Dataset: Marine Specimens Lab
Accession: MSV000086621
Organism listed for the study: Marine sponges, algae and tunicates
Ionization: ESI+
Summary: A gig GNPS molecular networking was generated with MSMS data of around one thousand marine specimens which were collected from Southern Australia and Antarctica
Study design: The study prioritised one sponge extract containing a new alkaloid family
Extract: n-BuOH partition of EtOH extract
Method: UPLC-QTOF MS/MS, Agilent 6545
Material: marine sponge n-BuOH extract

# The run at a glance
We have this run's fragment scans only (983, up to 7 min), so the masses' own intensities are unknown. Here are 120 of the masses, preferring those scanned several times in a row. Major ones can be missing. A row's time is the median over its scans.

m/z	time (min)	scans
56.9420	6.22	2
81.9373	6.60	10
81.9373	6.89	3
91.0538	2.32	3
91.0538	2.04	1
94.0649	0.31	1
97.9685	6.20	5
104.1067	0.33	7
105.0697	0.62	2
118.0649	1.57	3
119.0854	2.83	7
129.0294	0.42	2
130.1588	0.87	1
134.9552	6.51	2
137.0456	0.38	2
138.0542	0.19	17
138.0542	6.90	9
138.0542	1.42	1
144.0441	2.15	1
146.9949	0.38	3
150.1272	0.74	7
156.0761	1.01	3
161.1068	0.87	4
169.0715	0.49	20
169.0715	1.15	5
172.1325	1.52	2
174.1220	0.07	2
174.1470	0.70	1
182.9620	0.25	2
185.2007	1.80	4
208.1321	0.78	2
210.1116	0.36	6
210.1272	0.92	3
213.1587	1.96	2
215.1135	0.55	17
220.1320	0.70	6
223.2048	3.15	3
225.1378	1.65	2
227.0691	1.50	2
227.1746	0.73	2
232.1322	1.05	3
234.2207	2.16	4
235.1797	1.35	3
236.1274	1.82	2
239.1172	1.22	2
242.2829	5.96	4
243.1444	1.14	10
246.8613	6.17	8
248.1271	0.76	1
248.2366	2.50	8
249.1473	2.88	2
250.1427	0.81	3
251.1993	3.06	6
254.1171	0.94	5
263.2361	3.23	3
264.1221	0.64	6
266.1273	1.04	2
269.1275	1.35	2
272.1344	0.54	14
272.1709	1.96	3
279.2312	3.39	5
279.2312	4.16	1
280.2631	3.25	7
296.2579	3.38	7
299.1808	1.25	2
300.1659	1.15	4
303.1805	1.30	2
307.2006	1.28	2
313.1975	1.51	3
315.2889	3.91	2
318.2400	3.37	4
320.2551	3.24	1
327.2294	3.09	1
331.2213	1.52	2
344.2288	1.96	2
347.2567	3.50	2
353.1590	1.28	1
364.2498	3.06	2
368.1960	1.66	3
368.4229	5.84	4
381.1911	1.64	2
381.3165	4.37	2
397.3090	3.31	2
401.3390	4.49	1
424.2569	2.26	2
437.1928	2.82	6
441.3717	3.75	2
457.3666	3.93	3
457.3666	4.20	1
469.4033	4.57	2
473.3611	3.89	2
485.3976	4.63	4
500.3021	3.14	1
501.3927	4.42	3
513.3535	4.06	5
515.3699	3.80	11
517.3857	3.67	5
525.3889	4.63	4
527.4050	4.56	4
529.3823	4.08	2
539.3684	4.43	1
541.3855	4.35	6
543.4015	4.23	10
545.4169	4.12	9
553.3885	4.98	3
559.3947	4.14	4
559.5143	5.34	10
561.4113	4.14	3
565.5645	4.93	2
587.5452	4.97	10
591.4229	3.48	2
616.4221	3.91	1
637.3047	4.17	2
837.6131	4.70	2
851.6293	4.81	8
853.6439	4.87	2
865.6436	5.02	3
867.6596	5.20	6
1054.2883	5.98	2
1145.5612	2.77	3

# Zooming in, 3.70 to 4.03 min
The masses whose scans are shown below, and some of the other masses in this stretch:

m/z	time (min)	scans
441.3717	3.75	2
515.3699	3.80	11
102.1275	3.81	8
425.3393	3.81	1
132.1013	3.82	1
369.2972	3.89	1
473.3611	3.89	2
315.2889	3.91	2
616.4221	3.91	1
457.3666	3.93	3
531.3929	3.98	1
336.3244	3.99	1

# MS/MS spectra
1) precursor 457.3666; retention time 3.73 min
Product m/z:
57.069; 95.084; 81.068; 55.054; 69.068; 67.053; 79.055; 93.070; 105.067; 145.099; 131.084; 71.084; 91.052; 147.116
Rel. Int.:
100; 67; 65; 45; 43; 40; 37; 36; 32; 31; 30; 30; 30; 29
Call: Ion formula C30H49O3+; adduct and structure open.
Peak formulas, by exact mass:
- 55.054 C4H7+
- 57.069 C4H9+
- 67.053 C5H7+
- 71.084 C5H11+
- 79.055 C6H7+
- 93.070 C7H9+
- 95.084 C7H11+
- 131.084 C10H11+
- 147.116 C11H15+

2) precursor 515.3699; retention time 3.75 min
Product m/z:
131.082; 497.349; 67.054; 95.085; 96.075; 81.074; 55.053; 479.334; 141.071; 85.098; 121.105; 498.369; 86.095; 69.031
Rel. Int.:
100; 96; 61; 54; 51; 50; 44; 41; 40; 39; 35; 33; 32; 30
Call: Small ions: 141.071 C11H9+, 95.085 C7H11+, 86.095 C5H12N+, 55.053 C4H7+. Formula: undetermined. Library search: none.

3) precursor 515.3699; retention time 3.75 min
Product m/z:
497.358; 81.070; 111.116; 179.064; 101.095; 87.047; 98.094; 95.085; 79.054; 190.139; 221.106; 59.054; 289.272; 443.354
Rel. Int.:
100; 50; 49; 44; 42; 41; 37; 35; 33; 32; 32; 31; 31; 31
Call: Losses from the precursor: H2O to 497.358. Small ions: 111.116 C8H15+, 81.070 C6H9+, 79.054 C6H7+. Formula: undetermined. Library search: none.

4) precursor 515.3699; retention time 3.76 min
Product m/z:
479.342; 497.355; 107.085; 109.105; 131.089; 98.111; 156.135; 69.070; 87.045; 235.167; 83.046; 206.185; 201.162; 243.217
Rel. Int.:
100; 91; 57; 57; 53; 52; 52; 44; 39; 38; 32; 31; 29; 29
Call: Small ions: 107.085 C8H11+, 87.045 C4H7O2+, 69.070 C5H9+. Formula: undetermined. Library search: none.

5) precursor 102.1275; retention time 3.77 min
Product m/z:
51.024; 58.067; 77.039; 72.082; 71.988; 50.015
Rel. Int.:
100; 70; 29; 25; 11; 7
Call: C6H16N+; most likely C6H15N as [M+H]+. No structure assigned.

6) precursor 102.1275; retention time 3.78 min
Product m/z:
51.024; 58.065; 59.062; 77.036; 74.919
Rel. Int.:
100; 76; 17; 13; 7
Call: C6H16N+; most likely C6H15N as [M+H]+. No structure assigned.

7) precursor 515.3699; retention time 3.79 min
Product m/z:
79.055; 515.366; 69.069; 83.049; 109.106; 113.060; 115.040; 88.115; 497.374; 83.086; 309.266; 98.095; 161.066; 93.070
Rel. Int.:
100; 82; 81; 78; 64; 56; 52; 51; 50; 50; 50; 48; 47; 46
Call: Small ions: 98.095 C6H12N+, 93.070 C7H9+, 83.086 C6H11+, 79.055 C6H7+, 69.069 C5H9+. Formula: undetermined. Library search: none.

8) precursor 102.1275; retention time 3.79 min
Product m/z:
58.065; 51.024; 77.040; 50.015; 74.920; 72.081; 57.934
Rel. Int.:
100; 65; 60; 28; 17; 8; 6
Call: C6H16N+; most likely C6H15N as [M+H]+. No structure assigned.

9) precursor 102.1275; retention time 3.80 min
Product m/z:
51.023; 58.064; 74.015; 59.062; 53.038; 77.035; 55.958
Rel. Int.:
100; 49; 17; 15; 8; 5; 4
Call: C6H16N+; most likely C6H15N as [M+H]+. No structure assigned.

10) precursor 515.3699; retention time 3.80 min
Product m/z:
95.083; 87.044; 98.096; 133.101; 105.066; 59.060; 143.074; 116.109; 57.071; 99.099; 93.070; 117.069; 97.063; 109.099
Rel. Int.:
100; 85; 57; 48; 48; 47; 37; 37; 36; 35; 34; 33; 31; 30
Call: Ion formula probably C30H52NaO5+. This spectrum alone may not be enough to confirm it.

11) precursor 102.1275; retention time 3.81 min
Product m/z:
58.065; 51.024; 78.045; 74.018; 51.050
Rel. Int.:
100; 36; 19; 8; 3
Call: C6H16N+; most likely C6H15N as [M+H]+. No structure assigned.
Chance of each structure for C6H15N [M+H]+:
- Triethylamine, CCN(CC)CC (0.38)
- Dipropylamine, CCCNCCC (0.10)
- 1,3-Dimethylbutylamine, CC(C)CC(C)N (0.09)
- N,N-dimethylbutylamine, CCCCN(C)C (0.08)
- other (0.35)
Peak formulas, by exact mass:
- 58.065 C3H8N+ loss of C3H8

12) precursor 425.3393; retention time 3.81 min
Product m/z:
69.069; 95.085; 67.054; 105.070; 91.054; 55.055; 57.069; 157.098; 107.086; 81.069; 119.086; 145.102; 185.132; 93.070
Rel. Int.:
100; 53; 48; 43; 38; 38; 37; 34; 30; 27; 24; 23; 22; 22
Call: Ion formula probably C29H45O2+.
Peak formulas, by exact mass:
- 55.055 C4H7+
- 57.069 C4H9+
- 67.054 C5H7+
- 69.069 C5H9+
- 81.069 C6H9+
- 91.054 C7H7+
- 93.070 C7H9+
- 95.085 C7H11+
- 105.070 C8H9+
- 107.086 C8H11+
- 119.086 C9H11+
- 145.102 C11H13+
- 185.132 C14H17+

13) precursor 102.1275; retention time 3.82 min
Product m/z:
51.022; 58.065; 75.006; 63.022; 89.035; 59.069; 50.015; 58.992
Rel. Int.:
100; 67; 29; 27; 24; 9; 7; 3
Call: C6H16N+; most likely C6H15N as [M+H]+. No structure assigned.

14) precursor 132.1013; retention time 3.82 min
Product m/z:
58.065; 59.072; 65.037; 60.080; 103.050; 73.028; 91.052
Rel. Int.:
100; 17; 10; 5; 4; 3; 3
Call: Ion formula C6H14NO2+; adduct and structure open. A better scan would help confirm this.
Chance of each structure:
- (3-hydroxy-2-oxopropyl)-trimethylazanium, C[N+](C)(C)CC(=O)CO as [M]+ (0.04)
- Alanine betaine, CC(C(=O)[O-])[N+](C)(C)C as [M]+ (0.04)
- (2-methoxy-2-oxoethyl)-trimethylazanium, COC(=O)C[N+](C)(C)C as [M]+ (0.03)
- other (0.89)
Peak formulas, by exact mass:
- 58.065 C3H8N+ loss of C3H6O2
- 60.080 C3H10N+ loss of C3H4O2
- 65.037 C5H5+

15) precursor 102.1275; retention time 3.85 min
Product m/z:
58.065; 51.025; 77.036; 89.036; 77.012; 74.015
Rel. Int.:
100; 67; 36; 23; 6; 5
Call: Ion formula C6H16N+; adduct and structure open. A better scan would help confirm this. Much of the strong signal is not assigned to this ion.

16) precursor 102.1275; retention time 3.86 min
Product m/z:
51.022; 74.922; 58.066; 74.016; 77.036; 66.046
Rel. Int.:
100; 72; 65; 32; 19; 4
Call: Ion formula C6H16N+; adduct and structure open. A better scan would help confirm this.

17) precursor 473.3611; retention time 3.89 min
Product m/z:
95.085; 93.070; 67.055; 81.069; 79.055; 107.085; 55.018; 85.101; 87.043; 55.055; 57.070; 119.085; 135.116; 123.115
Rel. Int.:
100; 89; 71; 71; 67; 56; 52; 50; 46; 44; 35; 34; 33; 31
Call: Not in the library, but it fragments like Ergosterol peroxide (CC(C)C(C)C=CC(C)C1CCC2C1(C)CCC1C23C=CC2(CC(O)CCC12C)OO3) offset by +44.0262 = +C2H4O. Formula C30H48O4, [M+H]+. The formula is firmer than the structure.
Peak formulas, by exact mass:
- 55.018 C3H3O+
- 55.055 C4H7+
- 57.070 C4H9+
- 67.055 C5H7+
- 79.055 C6H7+
- 81.069 C6H9+
- 93.070 C7H9+
- 95.085 C7H11+
- 107.085 C8H11+
- 119.085 C9H11+
- 135.116 C10H15+

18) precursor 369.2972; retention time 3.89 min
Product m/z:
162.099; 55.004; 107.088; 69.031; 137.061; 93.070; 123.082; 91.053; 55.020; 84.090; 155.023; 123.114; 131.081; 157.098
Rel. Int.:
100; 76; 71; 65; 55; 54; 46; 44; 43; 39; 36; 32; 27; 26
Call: Ion formula probably C22H41O4+. A better scan would help confirm this. Much of the strong signal is not assigned to this ion.

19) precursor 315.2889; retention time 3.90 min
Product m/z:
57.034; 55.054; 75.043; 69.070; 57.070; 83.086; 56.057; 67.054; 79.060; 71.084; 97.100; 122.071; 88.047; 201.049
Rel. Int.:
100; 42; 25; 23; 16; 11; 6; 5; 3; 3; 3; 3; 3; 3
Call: Likely the lipid MG O-16:1 (C19H38O3, [M+H]+).
Peak formulas, by exact mass:
- 55.054 C4H7+
- 57.034 C3H5O+
- 57.070 C4H9+
- 67.054 C5H7+
- 69.070 C5H9+
- 75.043 C3H7O2+
- 83.086 C6H11+

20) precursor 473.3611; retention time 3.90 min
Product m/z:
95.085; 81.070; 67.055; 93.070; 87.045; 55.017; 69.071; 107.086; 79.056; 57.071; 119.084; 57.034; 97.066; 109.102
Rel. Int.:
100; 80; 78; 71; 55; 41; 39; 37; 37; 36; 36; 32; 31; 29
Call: C30H49O4+; most likely C30H48O4 as [M+H]+. No structure assigned.
Chance of each structure for C30H48O4 [M+H]+:
- Ganodermanontriol, CC(CCC(O)C(C)(O)CO)C1CCC2(C)C3=CCC4C(C)(C)C(=O)CCC4(C)C3=CCC12C (0.15)
- other (0.85)
Peak formulas, by exact mass:
- 55.017 C3H3O+
- 57.034 C3H5O+
- 67.055 C5H7+
- 69.071 C5H9+
- 79.056 C6H7+
- 81.070 C6H9+
- 87.045 C4H7O2+
- 93.070 C7H9+
- 95.085 C7H11+
- 97.066 C6H9O+
- 107.086 C8H11+
- 109.102 C8H13+

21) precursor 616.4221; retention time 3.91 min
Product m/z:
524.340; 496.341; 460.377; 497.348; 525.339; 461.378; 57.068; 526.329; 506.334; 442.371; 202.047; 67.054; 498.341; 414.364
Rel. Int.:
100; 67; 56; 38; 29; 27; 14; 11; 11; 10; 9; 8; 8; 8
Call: Small ions: 67.054 C5H7+, 57.068 C4H9+. Formula: undetermined. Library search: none.

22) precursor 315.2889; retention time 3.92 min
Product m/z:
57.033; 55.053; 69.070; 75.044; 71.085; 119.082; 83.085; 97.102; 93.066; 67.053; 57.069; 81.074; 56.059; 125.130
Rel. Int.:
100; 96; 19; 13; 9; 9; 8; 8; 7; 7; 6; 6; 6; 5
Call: C19H39O3+; most likely C19H38O3 as [M+H]+. No structure assigned.
Peak formulas, by exact mass:
- 55.053 C4H7+
- 57.033 C3H5O+
- 57.069 C4H9+
- 67.053 C5H7+
- 69.070 C5H9+
- 71.085 C5H11+
- 75.044 C3H7O2+
- 83.085 C6H11+
- 97.102 C7H13+

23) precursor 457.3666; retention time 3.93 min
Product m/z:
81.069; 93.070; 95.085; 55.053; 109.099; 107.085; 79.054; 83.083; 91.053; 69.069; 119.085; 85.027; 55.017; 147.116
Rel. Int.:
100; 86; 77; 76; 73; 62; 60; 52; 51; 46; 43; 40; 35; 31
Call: Ion formula C30H49O3+; adduct and structure open.
Chance of each structure for C30H48O3 [M+H]+:
- secaubryenol, C=C(CO)C1CCC2C3(C)CCC(C(C)CCC=C(C)C)C3(C)CCC23CC13CCC(=O)O (0.07)
- CC(C)CCCC(C)C1CCC2C3CCC4CC5(CCC4(C)C3CCC12C)CC(=O)OC5=O (0.04)
- other (0.89)
Peak formulas, by exact mass:
- 55.017 C3H3O+
- 55.053 C4H7+
- 69.069 C5H9+
- 79.054 C6H7+
- 81.069 C6H9+
- 85.027 C4H5O2+
- 91.053 C7H7+
- 93.070 C7H9+
- 95.085 C7H11+
- 107.085 C8H11+
- 119.085 C9H11+
- 147.116 C11H15+

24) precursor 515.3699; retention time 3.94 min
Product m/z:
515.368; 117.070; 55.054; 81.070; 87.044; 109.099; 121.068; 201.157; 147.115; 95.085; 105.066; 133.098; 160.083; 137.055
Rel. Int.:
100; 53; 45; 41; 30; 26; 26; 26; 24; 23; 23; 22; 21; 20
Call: Small ions: 95.085 C7H11+, 87.044 C4H7O2+, 81.070 C6H9+, 55.054 C4H7+. Formula: undetermined. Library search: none.

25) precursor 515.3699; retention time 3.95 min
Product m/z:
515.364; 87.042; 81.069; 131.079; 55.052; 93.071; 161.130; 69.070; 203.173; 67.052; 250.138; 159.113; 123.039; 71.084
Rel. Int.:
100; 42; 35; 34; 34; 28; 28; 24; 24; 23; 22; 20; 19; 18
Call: Small ions: 93.071 C7H9+, 71.084 C5H11+, 69.070 C5H9+. Formula: undetermined. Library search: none.

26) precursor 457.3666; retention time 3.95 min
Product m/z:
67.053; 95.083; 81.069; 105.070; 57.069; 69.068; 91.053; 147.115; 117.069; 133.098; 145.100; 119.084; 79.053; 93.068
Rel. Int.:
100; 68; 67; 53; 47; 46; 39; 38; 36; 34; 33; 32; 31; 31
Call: C30H49O3+; most likely C30H48O3 as [M+H]+. No structure assigned.
Peak formulas, by exact mass:
- 57.069 C4H9+
- 67.053 C5H7+
- 79.053 C6H7+
- 81.069 C6H9+
- 91.053 C7H7+
- 105.070 C8H9+
- 117.069 C9H9+
- 119.084 C9H11+
- 145.100 C11H13+

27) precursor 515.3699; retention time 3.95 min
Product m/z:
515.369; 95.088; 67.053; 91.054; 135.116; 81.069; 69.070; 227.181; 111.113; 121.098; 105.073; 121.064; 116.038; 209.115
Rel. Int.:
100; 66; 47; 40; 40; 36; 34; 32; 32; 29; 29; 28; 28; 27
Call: Small ions: 69.070 C5H9+. Formula: undetermined. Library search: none.

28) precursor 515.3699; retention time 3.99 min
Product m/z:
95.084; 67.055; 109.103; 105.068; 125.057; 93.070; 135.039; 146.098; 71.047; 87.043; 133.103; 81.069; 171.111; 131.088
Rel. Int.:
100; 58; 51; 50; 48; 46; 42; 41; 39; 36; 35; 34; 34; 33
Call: Small ions: 87.043 C4H7O2+, 67.055 C5H7+. Formula: undetermined. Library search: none.

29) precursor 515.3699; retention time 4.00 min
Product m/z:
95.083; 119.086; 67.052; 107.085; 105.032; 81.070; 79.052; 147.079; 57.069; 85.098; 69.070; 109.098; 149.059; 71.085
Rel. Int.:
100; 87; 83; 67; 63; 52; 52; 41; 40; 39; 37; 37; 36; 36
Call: Small ions: 119.086 C9H11+, 81.070 C6H9+, 71.085 C5H11+, 69.070 C5H9+, 57.069 C4H9+. Formula: undetermined. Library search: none.

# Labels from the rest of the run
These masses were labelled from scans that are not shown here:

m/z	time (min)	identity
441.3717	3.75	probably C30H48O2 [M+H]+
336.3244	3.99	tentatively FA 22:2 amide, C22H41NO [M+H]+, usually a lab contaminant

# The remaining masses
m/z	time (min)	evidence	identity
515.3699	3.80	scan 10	tentatively C30H52NaO5+
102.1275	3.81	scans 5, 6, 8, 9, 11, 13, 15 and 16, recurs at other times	probably C6H15N [M+H]+ (perhaps background, or a peak's tail)
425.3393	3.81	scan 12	tentatively C29H45O2+
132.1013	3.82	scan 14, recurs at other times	probably C6H14NO2+ (perhaps background, or a peak's tail)
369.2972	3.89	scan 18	tentatively C22H41O4+ (the spectrum may be mixed)
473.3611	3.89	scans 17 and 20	probably C30H48O4 [M+H]+
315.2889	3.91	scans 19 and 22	likely MG O-16:1, C19H38O3 [M+H]+
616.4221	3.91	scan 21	unknown
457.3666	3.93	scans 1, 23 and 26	probably C30H48O3 [M+H]+
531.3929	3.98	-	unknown